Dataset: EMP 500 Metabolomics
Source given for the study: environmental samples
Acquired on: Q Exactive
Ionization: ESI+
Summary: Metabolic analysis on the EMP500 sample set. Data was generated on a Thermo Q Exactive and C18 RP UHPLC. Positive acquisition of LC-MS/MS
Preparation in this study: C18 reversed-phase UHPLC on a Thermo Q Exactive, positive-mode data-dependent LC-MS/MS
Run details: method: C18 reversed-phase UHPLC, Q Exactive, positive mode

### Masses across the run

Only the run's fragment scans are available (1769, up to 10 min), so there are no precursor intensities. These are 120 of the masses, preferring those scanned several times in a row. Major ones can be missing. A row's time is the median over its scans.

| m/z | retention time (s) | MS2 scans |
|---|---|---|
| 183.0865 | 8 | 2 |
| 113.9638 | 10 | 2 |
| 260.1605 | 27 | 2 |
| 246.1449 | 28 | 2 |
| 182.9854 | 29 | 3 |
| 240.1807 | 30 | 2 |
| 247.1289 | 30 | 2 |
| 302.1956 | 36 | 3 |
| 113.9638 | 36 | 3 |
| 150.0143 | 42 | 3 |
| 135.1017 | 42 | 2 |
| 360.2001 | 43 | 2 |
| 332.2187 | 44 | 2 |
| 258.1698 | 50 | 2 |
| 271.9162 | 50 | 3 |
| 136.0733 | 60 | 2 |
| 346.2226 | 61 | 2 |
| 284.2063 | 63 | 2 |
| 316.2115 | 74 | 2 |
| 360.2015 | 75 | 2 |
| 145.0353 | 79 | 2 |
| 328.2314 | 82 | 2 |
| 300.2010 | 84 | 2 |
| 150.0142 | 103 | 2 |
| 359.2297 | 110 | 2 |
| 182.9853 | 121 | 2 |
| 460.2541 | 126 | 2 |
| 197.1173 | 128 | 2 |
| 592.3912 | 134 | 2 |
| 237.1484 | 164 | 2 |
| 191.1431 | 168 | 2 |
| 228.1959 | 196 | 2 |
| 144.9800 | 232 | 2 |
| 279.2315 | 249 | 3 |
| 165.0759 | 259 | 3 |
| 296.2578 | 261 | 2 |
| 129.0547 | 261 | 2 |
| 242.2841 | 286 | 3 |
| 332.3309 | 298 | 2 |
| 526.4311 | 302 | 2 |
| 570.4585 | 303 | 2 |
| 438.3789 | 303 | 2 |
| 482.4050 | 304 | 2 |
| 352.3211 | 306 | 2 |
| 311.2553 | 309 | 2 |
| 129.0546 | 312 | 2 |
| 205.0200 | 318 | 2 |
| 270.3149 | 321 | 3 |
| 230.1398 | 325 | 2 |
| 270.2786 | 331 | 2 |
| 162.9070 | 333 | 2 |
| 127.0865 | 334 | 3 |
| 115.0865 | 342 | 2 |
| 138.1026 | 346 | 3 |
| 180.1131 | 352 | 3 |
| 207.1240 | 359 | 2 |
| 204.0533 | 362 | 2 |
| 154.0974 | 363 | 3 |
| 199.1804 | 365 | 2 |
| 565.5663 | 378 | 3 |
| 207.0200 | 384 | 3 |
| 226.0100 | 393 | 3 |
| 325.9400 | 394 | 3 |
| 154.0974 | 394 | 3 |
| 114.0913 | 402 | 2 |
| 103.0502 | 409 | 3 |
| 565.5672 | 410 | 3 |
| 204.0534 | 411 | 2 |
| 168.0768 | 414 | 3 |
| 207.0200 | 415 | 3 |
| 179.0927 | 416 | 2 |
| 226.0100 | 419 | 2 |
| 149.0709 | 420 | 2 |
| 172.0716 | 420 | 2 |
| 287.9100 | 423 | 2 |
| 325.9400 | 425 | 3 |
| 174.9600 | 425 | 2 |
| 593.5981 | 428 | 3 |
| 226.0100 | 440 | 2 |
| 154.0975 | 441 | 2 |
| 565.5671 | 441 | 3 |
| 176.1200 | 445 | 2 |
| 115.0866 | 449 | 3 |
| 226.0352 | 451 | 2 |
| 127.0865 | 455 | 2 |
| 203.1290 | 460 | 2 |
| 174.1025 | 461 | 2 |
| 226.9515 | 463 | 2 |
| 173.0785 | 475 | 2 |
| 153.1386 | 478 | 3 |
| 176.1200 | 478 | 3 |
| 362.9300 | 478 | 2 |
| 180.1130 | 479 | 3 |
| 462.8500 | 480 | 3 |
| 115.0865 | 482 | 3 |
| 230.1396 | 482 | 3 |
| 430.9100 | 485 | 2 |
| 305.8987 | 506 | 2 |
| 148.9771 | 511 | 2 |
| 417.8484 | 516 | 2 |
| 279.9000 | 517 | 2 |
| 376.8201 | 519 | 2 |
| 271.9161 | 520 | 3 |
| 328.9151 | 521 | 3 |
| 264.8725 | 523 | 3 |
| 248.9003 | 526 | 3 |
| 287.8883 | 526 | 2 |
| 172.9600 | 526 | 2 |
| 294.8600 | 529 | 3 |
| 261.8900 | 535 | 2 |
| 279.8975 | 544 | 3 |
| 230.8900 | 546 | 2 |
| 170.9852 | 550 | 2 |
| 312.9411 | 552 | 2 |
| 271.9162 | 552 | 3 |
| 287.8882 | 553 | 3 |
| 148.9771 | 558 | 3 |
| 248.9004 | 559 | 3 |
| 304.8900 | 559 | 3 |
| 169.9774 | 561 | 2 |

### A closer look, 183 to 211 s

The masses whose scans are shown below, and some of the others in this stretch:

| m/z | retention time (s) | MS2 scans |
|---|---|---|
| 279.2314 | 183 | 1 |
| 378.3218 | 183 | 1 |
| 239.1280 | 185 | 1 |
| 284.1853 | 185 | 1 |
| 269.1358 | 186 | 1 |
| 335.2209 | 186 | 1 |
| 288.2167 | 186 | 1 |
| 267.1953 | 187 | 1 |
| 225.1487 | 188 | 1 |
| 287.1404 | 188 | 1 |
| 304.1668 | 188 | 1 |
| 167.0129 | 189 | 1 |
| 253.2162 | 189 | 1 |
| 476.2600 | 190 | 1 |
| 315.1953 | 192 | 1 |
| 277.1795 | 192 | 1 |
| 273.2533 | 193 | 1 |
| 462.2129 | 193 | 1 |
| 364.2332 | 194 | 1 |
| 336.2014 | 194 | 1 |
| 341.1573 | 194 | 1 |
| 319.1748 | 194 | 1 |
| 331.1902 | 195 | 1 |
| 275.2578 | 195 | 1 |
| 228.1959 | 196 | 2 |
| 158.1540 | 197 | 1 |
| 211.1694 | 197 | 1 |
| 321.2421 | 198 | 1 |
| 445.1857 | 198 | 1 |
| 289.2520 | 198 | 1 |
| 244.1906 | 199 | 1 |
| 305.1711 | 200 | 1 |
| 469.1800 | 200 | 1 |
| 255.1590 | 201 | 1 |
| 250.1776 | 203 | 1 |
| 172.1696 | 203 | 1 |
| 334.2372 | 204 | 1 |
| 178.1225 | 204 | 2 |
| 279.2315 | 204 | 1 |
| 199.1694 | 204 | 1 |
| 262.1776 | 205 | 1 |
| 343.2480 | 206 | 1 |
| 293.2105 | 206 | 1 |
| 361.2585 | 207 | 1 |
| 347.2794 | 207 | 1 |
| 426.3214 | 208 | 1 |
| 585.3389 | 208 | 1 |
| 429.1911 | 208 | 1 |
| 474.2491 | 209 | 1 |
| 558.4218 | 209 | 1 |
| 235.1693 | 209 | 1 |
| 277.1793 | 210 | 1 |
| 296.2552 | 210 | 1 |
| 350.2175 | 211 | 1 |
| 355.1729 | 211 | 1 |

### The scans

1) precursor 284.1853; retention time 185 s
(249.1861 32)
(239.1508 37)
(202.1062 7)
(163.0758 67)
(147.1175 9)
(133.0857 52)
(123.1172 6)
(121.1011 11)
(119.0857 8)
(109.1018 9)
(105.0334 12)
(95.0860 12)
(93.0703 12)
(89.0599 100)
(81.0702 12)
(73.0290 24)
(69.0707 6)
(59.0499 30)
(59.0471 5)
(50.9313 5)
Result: Ion formula C15H26NO4+; adduct and structure open. This scan alone may not settle the call.
Peak assignments: 239.1508: C13H21NO3+•; 147.1175: C11H15+; 123.1172: C9H15+; 121.1011: C9H13+; 119.0857: C9H11+; 109.1018: C8H13+; 105.0334: C7H5O+; 95.0860: C7H11+; 93.0703: C7H9+; 81.0702: C6H9+; 73.0290: C3H5O2+; 69.0707: C5H9+; 59.0499: C3H7O+

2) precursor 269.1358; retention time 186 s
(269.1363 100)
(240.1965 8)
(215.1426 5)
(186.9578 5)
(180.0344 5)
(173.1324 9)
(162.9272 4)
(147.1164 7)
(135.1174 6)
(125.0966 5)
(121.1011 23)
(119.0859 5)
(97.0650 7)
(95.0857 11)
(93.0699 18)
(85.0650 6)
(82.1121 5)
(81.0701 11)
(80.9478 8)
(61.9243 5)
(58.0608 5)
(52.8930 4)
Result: Ion formula C12H22NaO5+; adduct and structure open. Another ion of the same compound would help confirm this.
Peak assignments: 269.1363: precursor; 147.1164: C11H15+; 135.1174: C10H15+; 125.0966: C8H13O+; 121.1011: C9H13+; 119.0859: C9H11+; 97.0650: C6H9O+; 95.0857: C7H11+; 93.0699: C7H9+; 85.0650: C5H9O+; 81.0701: C6H9+

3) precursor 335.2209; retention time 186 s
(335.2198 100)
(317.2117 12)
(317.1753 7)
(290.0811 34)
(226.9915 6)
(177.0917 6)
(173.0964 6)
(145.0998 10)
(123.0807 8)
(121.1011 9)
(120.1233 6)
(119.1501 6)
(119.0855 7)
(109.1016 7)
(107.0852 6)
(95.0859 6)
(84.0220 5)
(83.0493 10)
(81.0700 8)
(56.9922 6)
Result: Losses from the precursor: H2O to 317.2117. Small ions: 123.0807 C8H11O+, 121.1011 C9H13+, 119.0855 C9H11+, 109.1016 C8H13+, 107.0852 C8H11+, 95.0859 C7H11+, 83.0493 C5H7O+, 81.0700 C6H9+.

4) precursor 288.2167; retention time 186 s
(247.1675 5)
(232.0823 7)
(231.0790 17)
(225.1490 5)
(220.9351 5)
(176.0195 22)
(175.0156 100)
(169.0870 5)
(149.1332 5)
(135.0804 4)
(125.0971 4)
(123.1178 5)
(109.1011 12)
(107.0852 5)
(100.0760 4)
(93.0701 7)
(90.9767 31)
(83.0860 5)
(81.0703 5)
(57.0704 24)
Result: Tentative composition C15H30NO4+. This scan alone may not settle the call. Some main peaks are unassigned, so the spectrum may be mixed.

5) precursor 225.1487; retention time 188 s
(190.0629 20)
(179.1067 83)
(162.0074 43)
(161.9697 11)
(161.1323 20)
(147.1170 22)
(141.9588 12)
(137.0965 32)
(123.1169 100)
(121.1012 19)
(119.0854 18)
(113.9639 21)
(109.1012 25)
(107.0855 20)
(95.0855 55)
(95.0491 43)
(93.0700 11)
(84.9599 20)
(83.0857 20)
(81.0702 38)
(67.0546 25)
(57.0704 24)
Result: Likely formula C13H20O3 ([M+H]+, ion C13H21O3+).
Peak assignments: 179.1067: C11H15O2+ loss of C2H6O; 161.1323: C12H17+ loss of CH2O2 + H2O; 147.1170: C11H15+ loss of C2H6O3; 137.0965: C9H13O+ loss of C4H8O2; 123.1169: C9H15+; 121.1012: C9H13+; 119.0854: C9H11+; 109.1012: C8H13+; 107.0855: C8H11+; 95.0855: C7H11+; 95.0491: C6H7O+; 93.0700: C7H9+; 83.0857: C6H11+; 81.0702: C6H9+; 67.0546: C5H7+; 57.0704: C4H9+

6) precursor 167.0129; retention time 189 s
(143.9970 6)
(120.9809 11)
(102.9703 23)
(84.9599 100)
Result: Reads as inorganic or metal-containing ion.

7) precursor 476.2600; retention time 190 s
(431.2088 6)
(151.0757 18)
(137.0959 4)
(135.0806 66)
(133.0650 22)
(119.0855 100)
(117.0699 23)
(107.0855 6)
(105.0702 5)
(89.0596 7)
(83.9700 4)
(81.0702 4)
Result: Small ions: 135.0806 C9H11O+, 119.0855 C9H11+, 117.0699 C9H9+, 107.0855 C8H11+, 89.0596 C4H9O2+. Tentative formulas, best first: C21H38N3O9+ 0.18; C33H34NO2+ 0.11.

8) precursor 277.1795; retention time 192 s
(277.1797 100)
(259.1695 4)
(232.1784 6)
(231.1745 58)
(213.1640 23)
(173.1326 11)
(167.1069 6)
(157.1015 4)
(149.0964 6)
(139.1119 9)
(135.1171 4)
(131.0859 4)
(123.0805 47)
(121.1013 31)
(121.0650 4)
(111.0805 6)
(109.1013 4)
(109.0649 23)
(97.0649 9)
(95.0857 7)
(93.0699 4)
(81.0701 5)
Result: [M+H]+ of C17H24O3; best candidate, uncertain: 13-Keto-8(14)-Podocarpen-18-oic acid, CC1(C(=O)O)CCCC2(C)C3CCC(=O)C=C3CCC12.
Candidates for C17H24O3 [M+H]+, with the chance of each: 13-Keto-8(14)-Podocarpen-18-oic acid, CC1(C(=O)O)CCCC2(C)C3CCC(=O)C=C3CCC12: 0.61; CC1(C(=O)O)CCC2C(CCC3=CC(=O)CCC32C)C1: 0.04; CC(C)=C1CC(C)(C(=O)O)C23CCCC12CC(=O)CC3: 0.03; none of these: 0.32
Peak assignments: 277.1797: precursor; 259.1695: C17H23O2+ loss of H2O; 231.1745: C16H23O+ loss of CH2O2; 213.1640: C16H21+ loss of CH2O2 + H2O; 173.1326: C13H17+; 167.1069: C10H15O2+; 157.1015: C12H13+; 149.0964: C10H13O+; 139.1119: C9H15O+; 135.1171: C10H15+; 131.0859: C10H11+; 123.0805: C8H11O+; 121.1013: C9H13+; 121.0650: C8H9O+; 111.0805: C7H11O+; 109.1013: C8H13+; 109.0649: C7H9O+; 97.0649: C6H9O+; 95.0857: C7H11+; 93.0699: C7H9+; 81.0701: C6H9+

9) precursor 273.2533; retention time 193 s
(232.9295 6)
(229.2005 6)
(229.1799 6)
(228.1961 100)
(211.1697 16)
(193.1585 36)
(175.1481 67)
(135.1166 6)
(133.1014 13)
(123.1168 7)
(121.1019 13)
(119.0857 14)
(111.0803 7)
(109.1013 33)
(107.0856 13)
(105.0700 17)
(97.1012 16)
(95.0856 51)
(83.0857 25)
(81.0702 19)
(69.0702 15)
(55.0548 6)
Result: Losses from the precursor: C2H7N to 228.1961. Small ions: 97.1012 C7H13+, 83.0857 C6H11+, 69.0702 C5H9+, 55.0548 C4H7+. Tentative formulas, best first: C15H33N2O2+ 0.14.

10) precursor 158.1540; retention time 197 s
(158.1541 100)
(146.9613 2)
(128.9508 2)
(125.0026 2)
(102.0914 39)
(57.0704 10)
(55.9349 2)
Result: Ion formula C9H20NO+; adduct and structure open. This scan alone may not settle the call.
Peak assignments: 158.1541: precursor; 102.0914: C5H12NO+ loss of C4H8; 57.0704: C4H9+

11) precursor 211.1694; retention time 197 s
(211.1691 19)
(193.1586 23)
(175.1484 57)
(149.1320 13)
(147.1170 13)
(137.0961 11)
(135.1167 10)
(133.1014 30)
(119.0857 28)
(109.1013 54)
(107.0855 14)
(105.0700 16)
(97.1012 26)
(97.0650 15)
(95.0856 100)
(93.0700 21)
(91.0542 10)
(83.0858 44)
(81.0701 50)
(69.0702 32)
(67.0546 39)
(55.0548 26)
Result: Likely the lipid FA 13:1;O (C13H24O3, [M+H-H2O]+).
Peak assignments: 211.1691: precursor; 193.1586: C13H21O+ loss of H2O; 175.1484: C13H19+ loss of 2 H2O; 149.1320: C11H17+ loss of C2H6O2; 147.1170: C11H15+; 137.0961: C9H13O+ loss of C4H10O; 135.1167: C10H15+ loss of C3H8O2; 133.1014: C10H13+; 109.1013: C8H13+; 107.0855: C8H11+; 105.0700: C8H9+; 97.1012: C7H13+; 97.0650: C6H9O+; 95.0856: C7H11+; 93.0700: C7H9+; 91.0542: C7H7+; 83.0858: C6H11+; 81.0701: C6H9+; 69.0702: C5H9+; 67.0546: C5H7+; 55.0548: C4H7+

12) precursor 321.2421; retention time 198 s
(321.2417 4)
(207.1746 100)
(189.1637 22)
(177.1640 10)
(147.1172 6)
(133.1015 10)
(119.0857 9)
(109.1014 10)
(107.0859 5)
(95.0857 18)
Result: Likely formula C20H32O3 ([M+H]+, ion C20H33O3+).
Candidates for C20H32O3 [M+H]+, with the chance of each: C=CC1(C)CC(=O)C2(O)C(C)(CCC3C(C)(C)CCCC32C)O1: 0.16; none of these: 0.84
Peak assignments: 321.2417: precursor; 207.1746: C14H23O+; 189.1637: C14H21+; 177.1640: C13H21+; 147.1172: C11H15+; 133.1015: C10H13+; 119.0857: C9H11+; 109.1014: C8H13+; 107.0859: C8H11+; 95.0857: C7H11+

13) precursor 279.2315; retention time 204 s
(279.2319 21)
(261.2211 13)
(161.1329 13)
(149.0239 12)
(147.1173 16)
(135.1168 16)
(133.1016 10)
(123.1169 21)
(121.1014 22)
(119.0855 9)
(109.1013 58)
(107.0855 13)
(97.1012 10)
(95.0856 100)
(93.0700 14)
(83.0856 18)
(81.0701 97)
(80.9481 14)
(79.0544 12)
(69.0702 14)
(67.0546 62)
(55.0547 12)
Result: Ion formula C18H31O2+; adduct and structure open. Class: Fatty Acyls.
Peak assignments: 279.2319: precursor; 261.2211: C18H29O+ loss of H2O; 161.1329: C12H17+; 147.1173: C11H15+; 135.1168: C10H15+; 133.1016: C10H13+; 123.1169: C9H15+; 121.1014: C9H13+; 119.0855: C9H11+; 109.1013: C8H13+; 107.0855: C8H11+; 97.1012: C7H13+; 95.0856: C7H11+; 93.0700: C7H9+; 83.0856: C6H11+; 81.0701: C6H9+; 79.0544: C6H7+; 69.0702: C5H9+; 67.0546: C5H7+; 55.0547: C4H7+

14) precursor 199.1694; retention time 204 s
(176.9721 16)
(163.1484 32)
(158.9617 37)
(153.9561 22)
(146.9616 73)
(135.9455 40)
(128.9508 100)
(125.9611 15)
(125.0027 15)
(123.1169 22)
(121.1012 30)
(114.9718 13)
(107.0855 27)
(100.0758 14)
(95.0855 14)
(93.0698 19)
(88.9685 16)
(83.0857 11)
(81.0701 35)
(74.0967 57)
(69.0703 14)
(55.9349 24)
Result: Ion formula C12H23O2+; adduct and structure open. Some main peaks are unassigned, so the spectrum may be mixed.

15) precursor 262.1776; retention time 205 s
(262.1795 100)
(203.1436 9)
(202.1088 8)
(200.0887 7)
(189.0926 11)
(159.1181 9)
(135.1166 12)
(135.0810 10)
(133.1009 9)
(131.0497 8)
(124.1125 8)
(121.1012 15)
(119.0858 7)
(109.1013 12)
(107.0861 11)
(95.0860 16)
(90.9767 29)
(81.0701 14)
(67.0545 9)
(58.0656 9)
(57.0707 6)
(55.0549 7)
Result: Ion formula C14H25NNaO2+; adduct and structure open. Another ion of the same compound would help confirm this.
Peak assignments: 262.1795: precursor; 203.1436: C14H19O+; 135.1166: C10H15+; 135.0810: C9H11O+; 133.1009: C10H13+; 124.1125: C8H14N+; 121.1012: C9H13+; 119.0858: C9H11+; 109.1013: C8H13+; 107.0861: C8H11+; 95.0860: C7H11+; 81.0701: C6H9+; 67.0545: C5H7+; 58.0656: C3H8N+; 57.0707: C4H9+; 55.0549: C4H7+

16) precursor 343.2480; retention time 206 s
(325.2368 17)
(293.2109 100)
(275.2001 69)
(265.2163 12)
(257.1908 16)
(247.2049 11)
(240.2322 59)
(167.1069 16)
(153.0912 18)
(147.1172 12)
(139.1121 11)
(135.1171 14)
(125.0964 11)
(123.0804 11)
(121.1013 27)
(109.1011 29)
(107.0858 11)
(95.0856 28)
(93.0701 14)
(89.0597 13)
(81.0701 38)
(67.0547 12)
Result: Likely formula C19H34O5 ([M+H]+, ion C19H35O5+).
Candidates for C19H34O5 [M+H]+, with the chance of each: 13-Hydroxy-9-methoxy-10-oxo-11-octadecenoic acid, CCCCCC(O)C=CC(=O)C(CCCCCCCC(=O)O)OC: 0.09; none of these: 0.91
Peak assignments: 325.2368: C19H33O4+ loss of H2O; 293.2109: C18H29O3+; 275.2001: C18H27O2+; 265.2163: C17H29O2+ loss of C2H6O3; 257.1908: C18H25O+; 247.2049: C17H27O+; 167.1069: C10H15O2+; 153.0912: C9H13O2+; 147.1172: C11H15+; 139.1121: C9H15O+; 135.1171: C10H15+; 125.0964: C8H13O+; 123.0804: C8H11O+; 121.1013: C9H13+; 109.1011: C8H13+; 107.0858: C8H11+; 95.0856: C7H11+; 93.0701: C7H9+; 81.0701: C6H9+; 67.0547: C5H7+

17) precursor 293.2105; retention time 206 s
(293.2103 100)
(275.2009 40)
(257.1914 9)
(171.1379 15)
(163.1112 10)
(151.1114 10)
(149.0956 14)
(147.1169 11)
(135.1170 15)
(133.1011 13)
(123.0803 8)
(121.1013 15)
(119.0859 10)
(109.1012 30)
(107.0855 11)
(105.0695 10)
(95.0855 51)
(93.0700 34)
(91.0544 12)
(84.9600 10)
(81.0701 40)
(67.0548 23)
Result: Ion formula C18H29O3+; adduct and structure open.
Peak assignments: 293.2103: precursor; 275.2009: C18H27O2+ loss of H2O; 257.1914: C18H25O+ loss of 2 H2O; 171.1379: C10H19O2+; 163.1112: C11H15O+; 151.1114: C10H15O+; 149.0956: C10H13O+; 147.1169: C11H15+; 135.1170: C10H15+; 133.1011: C10H13+; 123.0803: C8H11O+; 121.1013: C9H13+; 119.0859: C9H11+; 109.1012: C8H13+; 107.0855: C8H11+; 105.0695: C8H9+; 95.0855: C7H11+; 93.0700: C7H9+; 91.0544: C7H7+; 81.0701: C6H9+; 67.0548: C5H7+

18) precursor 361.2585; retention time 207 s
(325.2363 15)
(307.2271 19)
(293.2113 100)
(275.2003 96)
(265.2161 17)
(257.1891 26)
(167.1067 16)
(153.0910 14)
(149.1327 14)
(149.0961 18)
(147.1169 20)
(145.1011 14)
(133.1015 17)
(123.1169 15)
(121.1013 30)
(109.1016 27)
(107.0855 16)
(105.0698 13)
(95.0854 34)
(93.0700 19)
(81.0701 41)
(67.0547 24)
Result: Likely formula C19H36O6 ([M+H]+, ion C19H37O6+).
Peak assignments: 325.2363: C19H33O4+ loss of 2 H2O; 307.2271: C19H31O3+ loss of 3 H2O; 293.2113: C18H29O3+; 275.2003: C18H27O2+; 265.2161: C17H29O2+; 257.1891: C18H25O+; 167.1067: C10H15O2+; 153.0910: C9H13O2+; 149.1327: C11H17+; 149.0961: C10H13O+; 147.1169: C11H15+; 145.1011: C11H13+; 133.1015: C10H13+; 123.1169: C9H15+; 121.1013: C9H13+; 109.1016: C8H13+; 107.0855: C8H11+; 105.0698: C8H9+; 95.0854: C7H11+; 93.0700: C7H9+; 81.0701: C6H9+; 67.0547: C5H7+

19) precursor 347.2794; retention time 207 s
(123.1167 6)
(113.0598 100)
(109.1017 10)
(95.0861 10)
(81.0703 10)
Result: Likely formula C19H38O5 ([M+H]+, ion C19H39O5+).
Peak assignments: 123.1167: C9H15+; 113.0598: C6H9O2+; 109.1017: C8H13+; 95.0861: C7H11+; 81.0703: C6H9+

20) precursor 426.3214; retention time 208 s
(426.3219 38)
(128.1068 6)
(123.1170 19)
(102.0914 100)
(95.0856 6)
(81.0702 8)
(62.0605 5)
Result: Likely formula C24H43NO5 ([M+H]+, ion C24H44NO5+).
Peak assignments: 426.3219: precursor; 128.1068: C7H14NO+; 123.1170: C9H15+; 102.0914: C5H12NO+; 95.0856: C7H11+; 81.0702: C6H9+; 62.0605: C2H8NO+

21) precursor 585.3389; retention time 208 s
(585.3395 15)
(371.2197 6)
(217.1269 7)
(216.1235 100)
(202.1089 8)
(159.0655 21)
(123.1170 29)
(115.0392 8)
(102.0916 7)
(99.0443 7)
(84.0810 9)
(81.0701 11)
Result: Tentative composition C29H49N2O10+.
Peak assignments: 585.3395: precursor; 371.2197: C18H31N2O6+; 216.1235: C10H18NO4+; 159.0655: C7H11O4+; 123.1170: C9H15+; 115.0392: C5H7O3+; 102.0916: C5H12NO+; 99.0443: C5H7O2+; 84.0810: C5H10N+; 81.0701: C6H9+

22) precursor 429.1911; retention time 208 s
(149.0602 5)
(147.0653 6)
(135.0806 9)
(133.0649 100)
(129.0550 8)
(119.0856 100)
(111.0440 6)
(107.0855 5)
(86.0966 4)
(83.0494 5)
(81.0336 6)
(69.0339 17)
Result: Ion formula C24H29O7+; adduct and structure open.
Peak assignments: 149.0602: C9H9O2+; 147.0653: C6H11O4+; 135.0806: C9H11O+; 133.0649: C9H9O+; 129.0550: C6H9O3+; 119.0856: C9H11+; 111.0440: C6H7O2+; 107.0855: C8H11+; 83.0494: C5H7O+; 81.0336: C5H5O+; 69.0339: C4H5O+

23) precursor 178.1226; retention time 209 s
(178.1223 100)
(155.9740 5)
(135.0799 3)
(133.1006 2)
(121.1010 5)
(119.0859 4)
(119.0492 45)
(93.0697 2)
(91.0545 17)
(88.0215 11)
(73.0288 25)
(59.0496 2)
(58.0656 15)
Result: Ion formula C11H16NO+; adduct and structure open.
Candidates for C11H16NO [M]+, with the chance of each: trimethyl(phenacyl)azanium, C[N+](C)(C)CC(=O)c1ccccc1: 0.40; (2-formylphenyl)methyl-trimethylazanium, C[N+](C)(C)Cc1ccccc1C=O: 0.14; (3-formylphenyl)methyl-trimethylazanium, C[N+](C)(C)Cc1cccc(C=O)c1: 0.10; (4-formylphenyl)methyl-trimethylazanium, C[N+](C)(C)Cc1ccc(C=O)cc1: 0.03; none of these: 0.33
Peak assignments: 178.1223: precursor; 135.0799: C9H11O+ loss of C2H5N; 133.1006: C10H13+ loss of CH3NO; 121.1010: C9H13+ loss of C2H3NO; 119.0859: C9H11+ loss of C2H5NO; 119.0492: C8H7O+ loss of C3H9N; 93.0697: C7H9+ loss of C4H7NO; 91.0545: C7H7+ loss of C4H9NO; 59.0496: C3H7O+; 58.0656: C3H8N+

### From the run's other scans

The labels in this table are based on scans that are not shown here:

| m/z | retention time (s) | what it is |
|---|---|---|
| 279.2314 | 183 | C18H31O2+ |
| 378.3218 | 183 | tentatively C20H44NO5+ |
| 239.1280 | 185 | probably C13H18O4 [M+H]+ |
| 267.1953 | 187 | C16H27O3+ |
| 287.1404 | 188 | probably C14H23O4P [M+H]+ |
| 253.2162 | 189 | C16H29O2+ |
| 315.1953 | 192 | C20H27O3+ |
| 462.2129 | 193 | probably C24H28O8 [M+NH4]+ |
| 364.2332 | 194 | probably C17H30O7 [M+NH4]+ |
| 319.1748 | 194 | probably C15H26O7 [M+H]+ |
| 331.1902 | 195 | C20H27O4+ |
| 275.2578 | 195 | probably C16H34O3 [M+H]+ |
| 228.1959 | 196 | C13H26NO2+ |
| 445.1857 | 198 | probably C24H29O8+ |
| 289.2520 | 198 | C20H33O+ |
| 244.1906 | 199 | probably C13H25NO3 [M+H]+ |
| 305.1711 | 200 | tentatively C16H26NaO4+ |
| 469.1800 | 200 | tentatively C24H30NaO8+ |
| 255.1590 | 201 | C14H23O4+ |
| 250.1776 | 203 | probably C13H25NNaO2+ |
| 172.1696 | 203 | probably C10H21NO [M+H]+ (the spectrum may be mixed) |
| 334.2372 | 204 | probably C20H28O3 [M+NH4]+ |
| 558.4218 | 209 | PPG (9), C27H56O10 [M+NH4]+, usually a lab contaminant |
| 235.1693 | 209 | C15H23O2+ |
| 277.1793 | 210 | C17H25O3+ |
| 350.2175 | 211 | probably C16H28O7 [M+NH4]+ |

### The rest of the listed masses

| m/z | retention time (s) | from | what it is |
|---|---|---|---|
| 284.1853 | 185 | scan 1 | probably C15H26NO4+ |
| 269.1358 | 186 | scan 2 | probably C12H22NaO5+ |
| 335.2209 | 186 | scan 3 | unlabelled |
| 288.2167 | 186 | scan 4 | tentatively C15H30NO4+ (the spectrum may be mixed) |
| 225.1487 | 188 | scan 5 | probably C13H20O3 [M+H]+ |
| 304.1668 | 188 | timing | probably [M+NH4]+ of the molecule that gives 287.1404 (C14H23O4P) |
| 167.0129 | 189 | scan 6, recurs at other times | probably an inorganic or metal-containing ion (perhaps background, or a peak's tail) |
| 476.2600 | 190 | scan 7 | unlabelled |
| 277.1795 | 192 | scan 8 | tentatively 13-Keto-8(14)-Podocarpen-18-oic acid, C17H24O3 [M+H]+ |
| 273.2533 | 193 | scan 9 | unlabelled |
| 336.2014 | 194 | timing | probably [M+NH4]+ of the molecule that gives 319.1748 (C15H26O7) |
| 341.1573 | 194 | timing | probably [M+Na]+ of the molecule that gives 319.1748 (C15H26O7) |
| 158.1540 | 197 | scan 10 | probably C9H20NO+ |
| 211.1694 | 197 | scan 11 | likely FA 13:1;O, C13H24O3 [M+H-H2O]+ |
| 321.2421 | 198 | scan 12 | probably C20H32O3 [M+H]+ |
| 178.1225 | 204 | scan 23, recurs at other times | C11H16NO+ (perhaps background, or a peak's tail) |
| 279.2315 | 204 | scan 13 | C18H31O2+ |
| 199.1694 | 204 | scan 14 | probably C12H23O2+ (the spectrum may be mixed) |
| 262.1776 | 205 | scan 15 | probably C14H25NNaO2+ |
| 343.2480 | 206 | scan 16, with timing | probably [M+H-H2O]+ of the molecule that gives 361.2585 (C19H36O6) |
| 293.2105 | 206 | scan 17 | C18H29O3+ |
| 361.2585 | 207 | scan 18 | probably C19H36O6 [M+H]+ |
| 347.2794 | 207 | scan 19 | probably C19H38O5 [M+H]+ |
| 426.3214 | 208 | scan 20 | probably C24H43NO5 [M+H]+ |
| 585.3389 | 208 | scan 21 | tentatively C29H49N2O10+ |
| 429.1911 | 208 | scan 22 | C24H29O7+ |
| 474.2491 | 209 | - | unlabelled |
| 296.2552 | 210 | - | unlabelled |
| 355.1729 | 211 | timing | probably [M+Na]+ of the molecule that gives 350.2175 (C16H28O7) |

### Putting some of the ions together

- At 188 s, 2 masses probably come from one molecule, C14H23O4P: 287.1404 [M+H]+ and 304.1668 [M+NH4]+.
- At 194 s, 3 masses probably come from one molecule, C15H26O7: 319.1748 [M+H]+, 341.1573 [M+Na]+ and 336.2014 [M+NH4]+.
- At 207 s, 2 masses probably come from one molecule, C19H36O6: 361.2585 [M+H]+ and 343.2480 [M+H-H2O]+.
- At 211 s, 2 masses probably come from one molecule, C16H28O7: 350.2175 [M+NH4]+ and 355.1729 [M+Na]+.